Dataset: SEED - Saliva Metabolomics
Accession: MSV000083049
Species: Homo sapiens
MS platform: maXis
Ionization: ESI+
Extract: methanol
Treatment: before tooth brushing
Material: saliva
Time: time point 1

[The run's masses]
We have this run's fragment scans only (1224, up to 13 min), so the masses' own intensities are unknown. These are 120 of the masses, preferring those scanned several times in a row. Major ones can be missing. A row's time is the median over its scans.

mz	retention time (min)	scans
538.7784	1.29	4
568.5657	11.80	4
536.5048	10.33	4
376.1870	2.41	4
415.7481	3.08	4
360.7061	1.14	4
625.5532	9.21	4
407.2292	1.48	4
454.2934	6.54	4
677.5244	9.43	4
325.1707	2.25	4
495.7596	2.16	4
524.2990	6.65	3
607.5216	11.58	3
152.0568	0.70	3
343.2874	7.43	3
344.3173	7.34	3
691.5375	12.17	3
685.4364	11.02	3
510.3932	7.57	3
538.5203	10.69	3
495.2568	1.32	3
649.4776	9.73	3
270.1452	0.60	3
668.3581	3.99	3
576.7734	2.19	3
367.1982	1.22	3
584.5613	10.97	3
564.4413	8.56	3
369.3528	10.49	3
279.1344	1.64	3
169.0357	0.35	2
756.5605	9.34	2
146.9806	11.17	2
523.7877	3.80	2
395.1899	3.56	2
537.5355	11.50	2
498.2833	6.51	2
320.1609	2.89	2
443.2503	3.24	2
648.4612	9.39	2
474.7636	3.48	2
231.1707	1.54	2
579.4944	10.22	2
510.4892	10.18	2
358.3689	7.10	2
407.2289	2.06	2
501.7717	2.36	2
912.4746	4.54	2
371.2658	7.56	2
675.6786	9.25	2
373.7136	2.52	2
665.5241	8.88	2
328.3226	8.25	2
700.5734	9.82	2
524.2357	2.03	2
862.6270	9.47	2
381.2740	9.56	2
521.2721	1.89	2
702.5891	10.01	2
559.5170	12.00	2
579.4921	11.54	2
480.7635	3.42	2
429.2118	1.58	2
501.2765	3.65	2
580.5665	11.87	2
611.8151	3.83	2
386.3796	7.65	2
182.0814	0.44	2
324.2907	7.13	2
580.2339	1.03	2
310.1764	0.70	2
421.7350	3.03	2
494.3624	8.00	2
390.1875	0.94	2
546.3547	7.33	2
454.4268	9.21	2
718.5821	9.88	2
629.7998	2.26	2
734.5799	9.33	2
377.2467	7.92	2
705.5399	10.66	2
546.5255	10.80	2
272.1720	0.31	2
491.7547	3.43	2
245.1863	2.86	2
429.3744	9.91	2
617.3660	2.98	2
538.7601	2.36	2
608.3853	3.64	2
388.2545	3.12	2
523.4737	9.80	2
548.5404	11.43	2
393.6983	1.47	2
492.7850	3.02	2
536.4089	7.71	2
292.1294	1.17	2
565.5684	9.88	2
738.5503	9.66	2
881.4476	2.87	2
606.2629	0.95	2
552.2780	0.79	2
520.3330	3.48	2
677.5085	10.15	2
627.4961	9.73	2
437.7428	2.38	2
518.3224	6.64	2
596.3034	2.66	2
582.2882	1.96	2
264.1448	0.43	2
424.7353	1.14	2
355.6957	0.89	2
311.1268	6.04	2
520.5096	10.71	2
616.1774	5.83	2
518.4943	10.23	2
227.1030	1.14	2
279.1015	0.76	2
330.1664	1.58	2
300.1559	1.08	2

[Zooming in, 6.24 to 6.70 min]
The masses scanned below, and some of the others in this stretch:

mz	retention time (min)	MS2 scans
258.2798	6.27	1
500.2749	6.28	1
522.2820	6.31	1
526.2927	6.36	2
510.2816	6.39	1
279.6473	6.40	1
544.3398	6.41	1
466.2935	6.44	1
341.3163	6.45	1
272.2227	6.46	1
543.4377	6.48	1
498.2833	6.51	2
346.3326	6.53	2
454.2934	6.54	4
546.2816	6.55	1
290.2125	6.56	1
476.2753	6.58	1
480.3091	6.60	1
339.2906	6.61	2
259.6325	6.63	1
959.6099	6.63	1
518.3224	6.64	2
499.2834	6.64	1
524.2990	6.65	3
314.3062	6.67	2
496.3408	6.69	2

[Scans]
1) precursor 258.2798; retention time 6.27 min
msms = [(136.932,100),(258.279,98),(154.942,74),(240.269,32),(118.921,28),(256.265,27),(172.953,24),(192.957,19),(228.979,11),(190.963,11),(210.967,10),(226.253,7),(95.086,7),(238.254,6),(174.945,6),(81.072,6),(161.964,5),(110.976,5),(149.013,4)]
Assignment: Ion formula probably C16H36NO+. This scan alone may not settle the call. Much of the strong signal is not assigned to this ion.

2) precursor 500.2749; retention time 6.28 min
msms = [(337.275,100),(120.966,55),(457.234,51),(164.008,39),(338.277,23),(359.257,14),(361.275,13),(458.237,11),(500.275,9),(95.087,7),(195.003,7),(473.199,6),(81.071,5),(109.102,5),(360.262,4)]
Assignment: [M+Na]+ of LPE 18:2, C23H44NO7P. Confidence 0.90.
Peak assignments: m/z 81.071 C6H9+ | m/z 95.087 C7H11+ | m/z 109.102 C8H13+ | m/z 164.008 C2H8NNaO4P+ | m/z 195.003 C3H9NaO6P+ | m/z 337.275 C21H37O3+ loss of C2H7NNaO4P | m/z 359.257 C21H36NaO3+ loss of C2H8NO4P | m/z 457.234 C21H39NaO7P+ loss of C2H5N | m/z 500.275 precursor

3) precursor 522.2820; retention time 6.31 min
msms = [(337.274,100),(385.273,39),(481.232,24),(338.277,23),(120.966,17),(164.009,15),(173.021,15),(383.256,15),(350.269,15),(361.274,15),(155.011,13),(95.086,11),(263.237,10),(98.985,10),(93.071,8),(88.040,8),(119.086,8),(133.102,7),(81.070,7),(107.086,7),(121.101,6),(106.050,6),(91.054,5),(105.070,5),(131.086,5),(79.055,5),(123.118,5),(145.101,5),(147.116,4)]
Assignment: A weak lead: LPS 18:2, C24H44NO9P, [M+H]+. Confidence 0.67.
Peak assignments: m/z 79.055 C6H7+ | m/z 81.070 C6H9+ | m/z 88.040 C3H6NO2+ | m/z 91.054 C7H7+ | m/z 93.071 C7H9+ | m/z 95.086 C7H11+ | m/z 98.985 H4O4P+ | m/z 105.070 C8H9+ | m/z 106.050 C3H8NO3+ | m/z 107.086 C8H11+ | m/z 119.086 C9H11+ | m/z 121.101 C9H13+ | m/z 123.118 C9H15+ | m/z 131.086 C10H11+ | m/z 133.102 C10H13+ | m/z 145.101 C11H13+ | m/z 147.116 C11H15+ | m/z 155.011 C3H8O5P+ | m/z 173.021 C3H10O6P+ | m/z 263.237 C18H31O+ | m/z 337.274 C21H37O3+ loss of C3H8NO6P | m/z 350.269 C21H36NO3+ loss of C3H9O6P | m/z 361.274 C23H37O3+ | m/z 383.256 C18H40O6P+ loss of C6H5NO3 | m/z 385.273 C18H42O6P+ loss of C6H3NO3

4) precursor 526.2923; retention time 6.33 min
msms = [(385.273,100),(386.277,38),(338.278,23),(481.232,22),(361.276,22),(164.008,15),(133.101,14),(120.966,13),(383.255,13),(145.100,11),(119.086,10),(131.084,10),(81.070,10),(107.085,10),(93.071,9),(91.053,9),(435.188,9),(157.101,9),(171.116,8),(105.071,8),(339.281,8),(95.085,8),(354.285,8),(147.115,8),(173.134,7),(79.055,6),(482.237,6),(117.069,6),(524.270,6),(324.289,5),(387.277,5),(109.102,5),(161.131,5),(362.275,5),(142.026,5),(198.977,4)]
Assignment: A weak lead: LPE 20:3, C25H46NO7P, [M+Na]+. Another ion of the same compound would help confirm this. Confidence 0.54.
Peak assignments: m/z 79.055 C6H7+ | m/z 81.070 C6H9+ | m/z 93.071 C7H9+ | m/z 95.085 C7H11+ | m/z 105.071 C8H9+ | m/z 109.102 C8H13+ | m/z 119.086 C9H11+ | m/z 133.101 C10H13+ | m/z 157.101 C12H13+ | m/z 164.008 C2H8NNaO4P+ | m/z 198.977 C5H5NaO5P+ | m/z 361.276 C23H37O3+ | m/z 385.273 C23H38NaO3+ loss of C2H8NO4P

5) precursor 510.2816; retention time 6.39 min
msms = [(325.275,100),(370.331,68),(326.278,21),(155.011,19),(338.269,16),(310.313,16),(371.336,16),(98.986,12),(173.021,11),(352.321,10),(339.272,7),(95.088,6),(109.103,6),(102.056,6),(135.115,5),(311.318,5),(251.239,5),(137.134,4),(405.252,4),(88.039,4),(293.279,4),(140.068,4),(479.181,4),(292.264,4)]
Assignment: Probably LPS 17:1, C23H44NO9P, as [M+H]+. Confidence 0.76.
Peak assignments: m/z 88.039 C3H6NO2+ | m/z 102.056 C4H8NO2+ | m/z 155.011 C3H8O5P+ | m/z 173.021 C3H10O6P+ | m/z 292.264 C19H34NO+ | m/z 325.275 C20H37O3+ loss of C3H8NO6P | m/z 338.269 C20H36NO3+ loss of C3H9O6P | m/z 352.321 C22H42NO2+ loss of CH3O7P

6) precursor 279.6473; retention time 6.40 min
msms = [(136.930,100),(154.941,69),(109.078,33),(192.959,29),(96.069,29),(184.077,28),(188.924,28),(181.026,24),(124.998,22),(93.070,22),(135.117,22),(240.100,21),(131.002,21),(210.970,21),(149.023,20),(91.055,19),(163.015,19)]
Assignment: Unassigned.

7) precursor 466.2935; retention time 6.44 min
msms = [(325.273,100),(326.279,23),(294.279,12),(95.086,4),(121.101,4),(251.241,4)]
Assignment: lysophosphatidylethanolamine; LPE 17:1; C22H44NO7P; [M+H]+.
Peak assignments: m/z 95.086 C7H11+ | m/z 121.101 C9H13+ | m/z 325.273 C20H37O3+ loss of C2H8NO4P

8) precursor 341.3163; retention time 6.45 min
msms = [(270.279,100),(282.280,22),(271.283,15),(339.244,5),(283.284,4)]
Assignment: Ion formula probably C20H41N2O2+. Confidence 0.90.
Peak assignments: m/z 270.279 C17H36NO+ loss of C3H5NO | m/z 282.280 C18H36NO+ loss of C2H5NO

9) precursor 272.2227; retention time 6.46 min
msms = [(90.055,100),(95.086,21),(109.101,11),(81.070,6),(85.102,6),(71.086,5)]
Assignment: The ion is C15H30NO3+. Confidence 1.00. Class: Carboxylic acids and derivatives.
Peak assignments: m/z 71.086 C5H11+ | m/z 81.070 C6H9+ loss of C9H21NO3 | m/z 85.102 C6H13+ loss of C9H17NO3 | m/z 90.055 C3H8NO2+ loss of C12H22O | m/z 95.086 C7H11+ loss of C8H19NO3 | m/z 109.101 C8H13+ loss of C7H17NO3

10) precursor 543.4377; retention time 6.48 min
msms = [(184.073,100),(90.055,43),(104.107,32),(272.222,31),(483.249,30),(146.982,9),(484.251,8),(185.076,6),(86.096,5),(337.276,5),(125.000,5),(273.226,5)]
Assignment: Small ions: 104.107 C5H14NO+, 90.055 C3H8NO2+, 86.096 C5H12N+. Often a marker: 104.107 (choline); isomers are possible.

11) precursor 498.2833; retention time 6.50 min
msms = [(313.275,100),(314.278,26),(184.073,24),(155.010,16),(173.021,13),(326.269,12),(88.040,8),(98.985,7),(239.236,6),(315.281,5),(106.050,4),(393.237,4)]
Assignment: Probably LPS 16:0, C22H44NO9P, as [M+H]+. Confidence 0.74.
Peak assignments: m/z 88.040 C3H6NO2+ | m/z 98.985 H4O4P+ | m/z 106.050 C3H8NO3+ | m/z 155.010 C3H8O5P+ | m/z 173.021 C3H10O6P+ | m/z 184.073 C5H15NO4P+ | m/z 313.275 C19H37O3+ loss of C3H8NO6P

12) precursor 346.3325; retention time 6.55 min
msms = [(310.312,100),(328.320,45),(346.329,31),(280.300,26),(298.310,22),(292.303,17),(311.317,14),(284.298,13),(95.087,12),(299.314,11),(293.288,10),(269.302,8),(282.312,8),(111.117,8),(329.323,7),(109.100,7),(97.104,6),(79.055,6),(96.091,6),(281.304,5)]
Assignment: Losses from the precursor: 2 H2O to 310.312. Small ions: 111.117 C8H15+, 79.055 C6H7+.

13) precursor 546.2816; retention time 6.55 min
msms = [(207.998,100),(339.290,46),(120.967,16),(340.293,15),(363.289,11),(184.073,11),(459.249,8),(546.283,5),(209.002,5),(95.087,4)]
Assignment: Probably LPS 18:1, C24H46NO9P, as [M+Na]+. Confidence 0.86.
Peak assignments: m/z 95.087 C7H11+ | m/z 207.998 C3H8NNaO6P+ | m/z 339.290 C21H39O3+ | m/z 459.249 C21H41NaO7P+ loss of C3H5NO2 | m/z 546.283 precursor

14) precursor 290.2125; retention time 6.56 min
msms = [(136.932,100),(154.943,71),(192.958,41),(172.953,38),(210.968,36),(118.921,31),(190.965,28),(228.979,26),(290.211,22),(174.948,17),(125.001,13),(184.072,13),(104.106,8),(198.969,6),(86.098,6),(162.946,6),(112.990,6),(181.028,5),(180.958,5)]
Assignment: Ion formula probably C18H28NO2+. This scan alone may not settle the call. Much of the strong signal is not assigned to this ion.

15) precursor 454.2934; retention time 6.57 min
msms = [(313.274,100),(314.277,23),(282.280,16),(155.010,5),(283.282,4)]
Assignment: Level 3: LPE 16:0 | C21H44NO7P | [M+H]+. The spectrum gives chain length, not branching or attachment site.
Peak assignments: m/z 155.010 C3H8O5P+ | m/z 282.280 C18H36NO+ loss of C3H9O6P | m/z 313.274 C19H37O3+ loss of C2H8NO4P

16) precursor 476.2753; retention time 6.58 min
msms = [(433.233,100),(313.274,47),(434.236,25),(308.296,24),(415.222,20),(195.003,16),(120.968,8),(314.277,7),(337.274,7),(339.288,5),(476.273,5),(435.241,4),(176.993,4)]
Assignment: Appears at about the same time as scan 15, and together they fit one molecule, C21H44NO7P, as [M+H]+ there and [M+Na]+ here. Level 3: C21H44NO7P | [M+Na]+ | LPE 16:0 or isomer. Class: lysophosphatidylethanolamine.
Peak assignments: m/z 176.993 C3H7NaO5P+ | m/z 195.003 C3H9NaO6P+ | m/z 313.274 C19H37O3+ loss of C2H7NNaO4P | m/z 415.222 C19H37NaO6P+ loss of C2H7NO | m/z 433.233 C19H39NaO7P+ loss of C2H5N | m/z 476.273 precursor

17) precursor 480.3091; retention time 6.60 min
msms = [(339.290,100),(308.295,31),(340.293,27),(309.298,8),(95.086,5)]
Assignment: [M+H]+ of LPE 18:1, C23H46NO7P (rule-based lipid annotation).
Peak assignments: m/z 95.086 C7H11+ | m/z 308.295 C20H38NO+ loss of C3H9O6P | m/z 339.290 C21H39O3+ loss of C2H8NO4P

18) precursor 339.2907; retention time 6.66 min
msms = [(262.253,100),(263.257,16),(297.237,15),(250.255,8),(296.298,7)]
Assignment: Ion formula probably C21H39O3+. This scan alone may not settle the call. Much of the strong signal is not assigned to this ion.

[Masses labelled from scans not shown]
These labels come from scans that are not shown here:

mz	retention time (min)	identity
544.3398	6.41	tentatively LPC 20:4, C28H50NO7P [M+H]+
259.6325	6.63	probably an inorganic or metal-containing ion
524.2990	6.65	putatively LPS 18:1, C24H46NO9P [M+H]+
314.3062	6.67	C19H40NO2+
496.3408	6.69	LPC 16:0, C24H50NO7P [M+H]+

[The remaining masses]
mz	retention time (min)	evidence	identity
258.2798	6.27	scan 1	tentatively C16H36NO+ (the spectrum may be mixed)
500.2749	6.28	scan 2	LPE 18:2, C23H44NO7P [M+Na]+
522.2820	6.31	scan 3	tentatively LPS 18:2, C24H44NO9P [M+H]+
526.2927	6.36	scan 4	tentatively LPE 20:3, C25H46NO7P [M+Na]+
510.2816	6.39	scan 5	likely LPS 17:1, C23H44NO9P [M+H]+
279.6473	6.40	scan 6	unknown
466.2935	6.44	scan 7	LPE 17:1, C22H44NO7P [M+H]+
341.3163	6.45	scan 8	tentatively C20H41N2O2+
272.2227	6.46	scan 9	C15H30NO3+
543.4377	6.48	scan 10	unknown
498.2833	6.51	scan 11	likely LPS 16:0, C22H44NO9P [M+H]+
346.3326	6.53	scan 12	unknown
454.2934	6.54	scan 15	LPE 16:0, C21H44NO7P [M+H]+
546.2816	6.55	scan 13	likely LPS 18:1, C24H46NO9P [M+Na]+
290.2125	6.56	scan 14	tentatively C18H28NO2+ (the spectrum may be mixed)
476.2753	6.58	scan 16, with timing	probably [M+Na]+ of the molecule that gives 454.2934 (LPE 16:0)
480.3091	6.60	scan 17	LPE 18:1, C23H46NO7P [M+H]+
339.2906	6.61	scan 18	tentatively C21H39O3+ (the spectrum may be mixed)
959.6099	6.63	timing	probably [2M+H]+ of the molecule that gives 480.3091 (LPE 18:1)
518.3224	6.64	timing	probably [M+Na]+ of the molecule that gives 496.3408 (LPC 16:0)
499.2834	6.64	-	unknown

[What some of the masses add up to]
- At 6.54 min, 2 masses probably come from one molecule, LPE 16:0 (C21H44NO7P): 454.2934 [M+H]+ and 476.2753 [M+Na]+.
- At 6.60 min, 2 masses probably come from one molecule, LPE 18:1 (C23H46NO7P): 480.3091 [M+H]+ and 959.6099 [2M+H]+.
- At 6.69 min, 2 masses probably come from one molecule, LPC 16:0 (C24H50NO7P): 496.3408 [M+H]+ and 518.3224 [M+Na]+.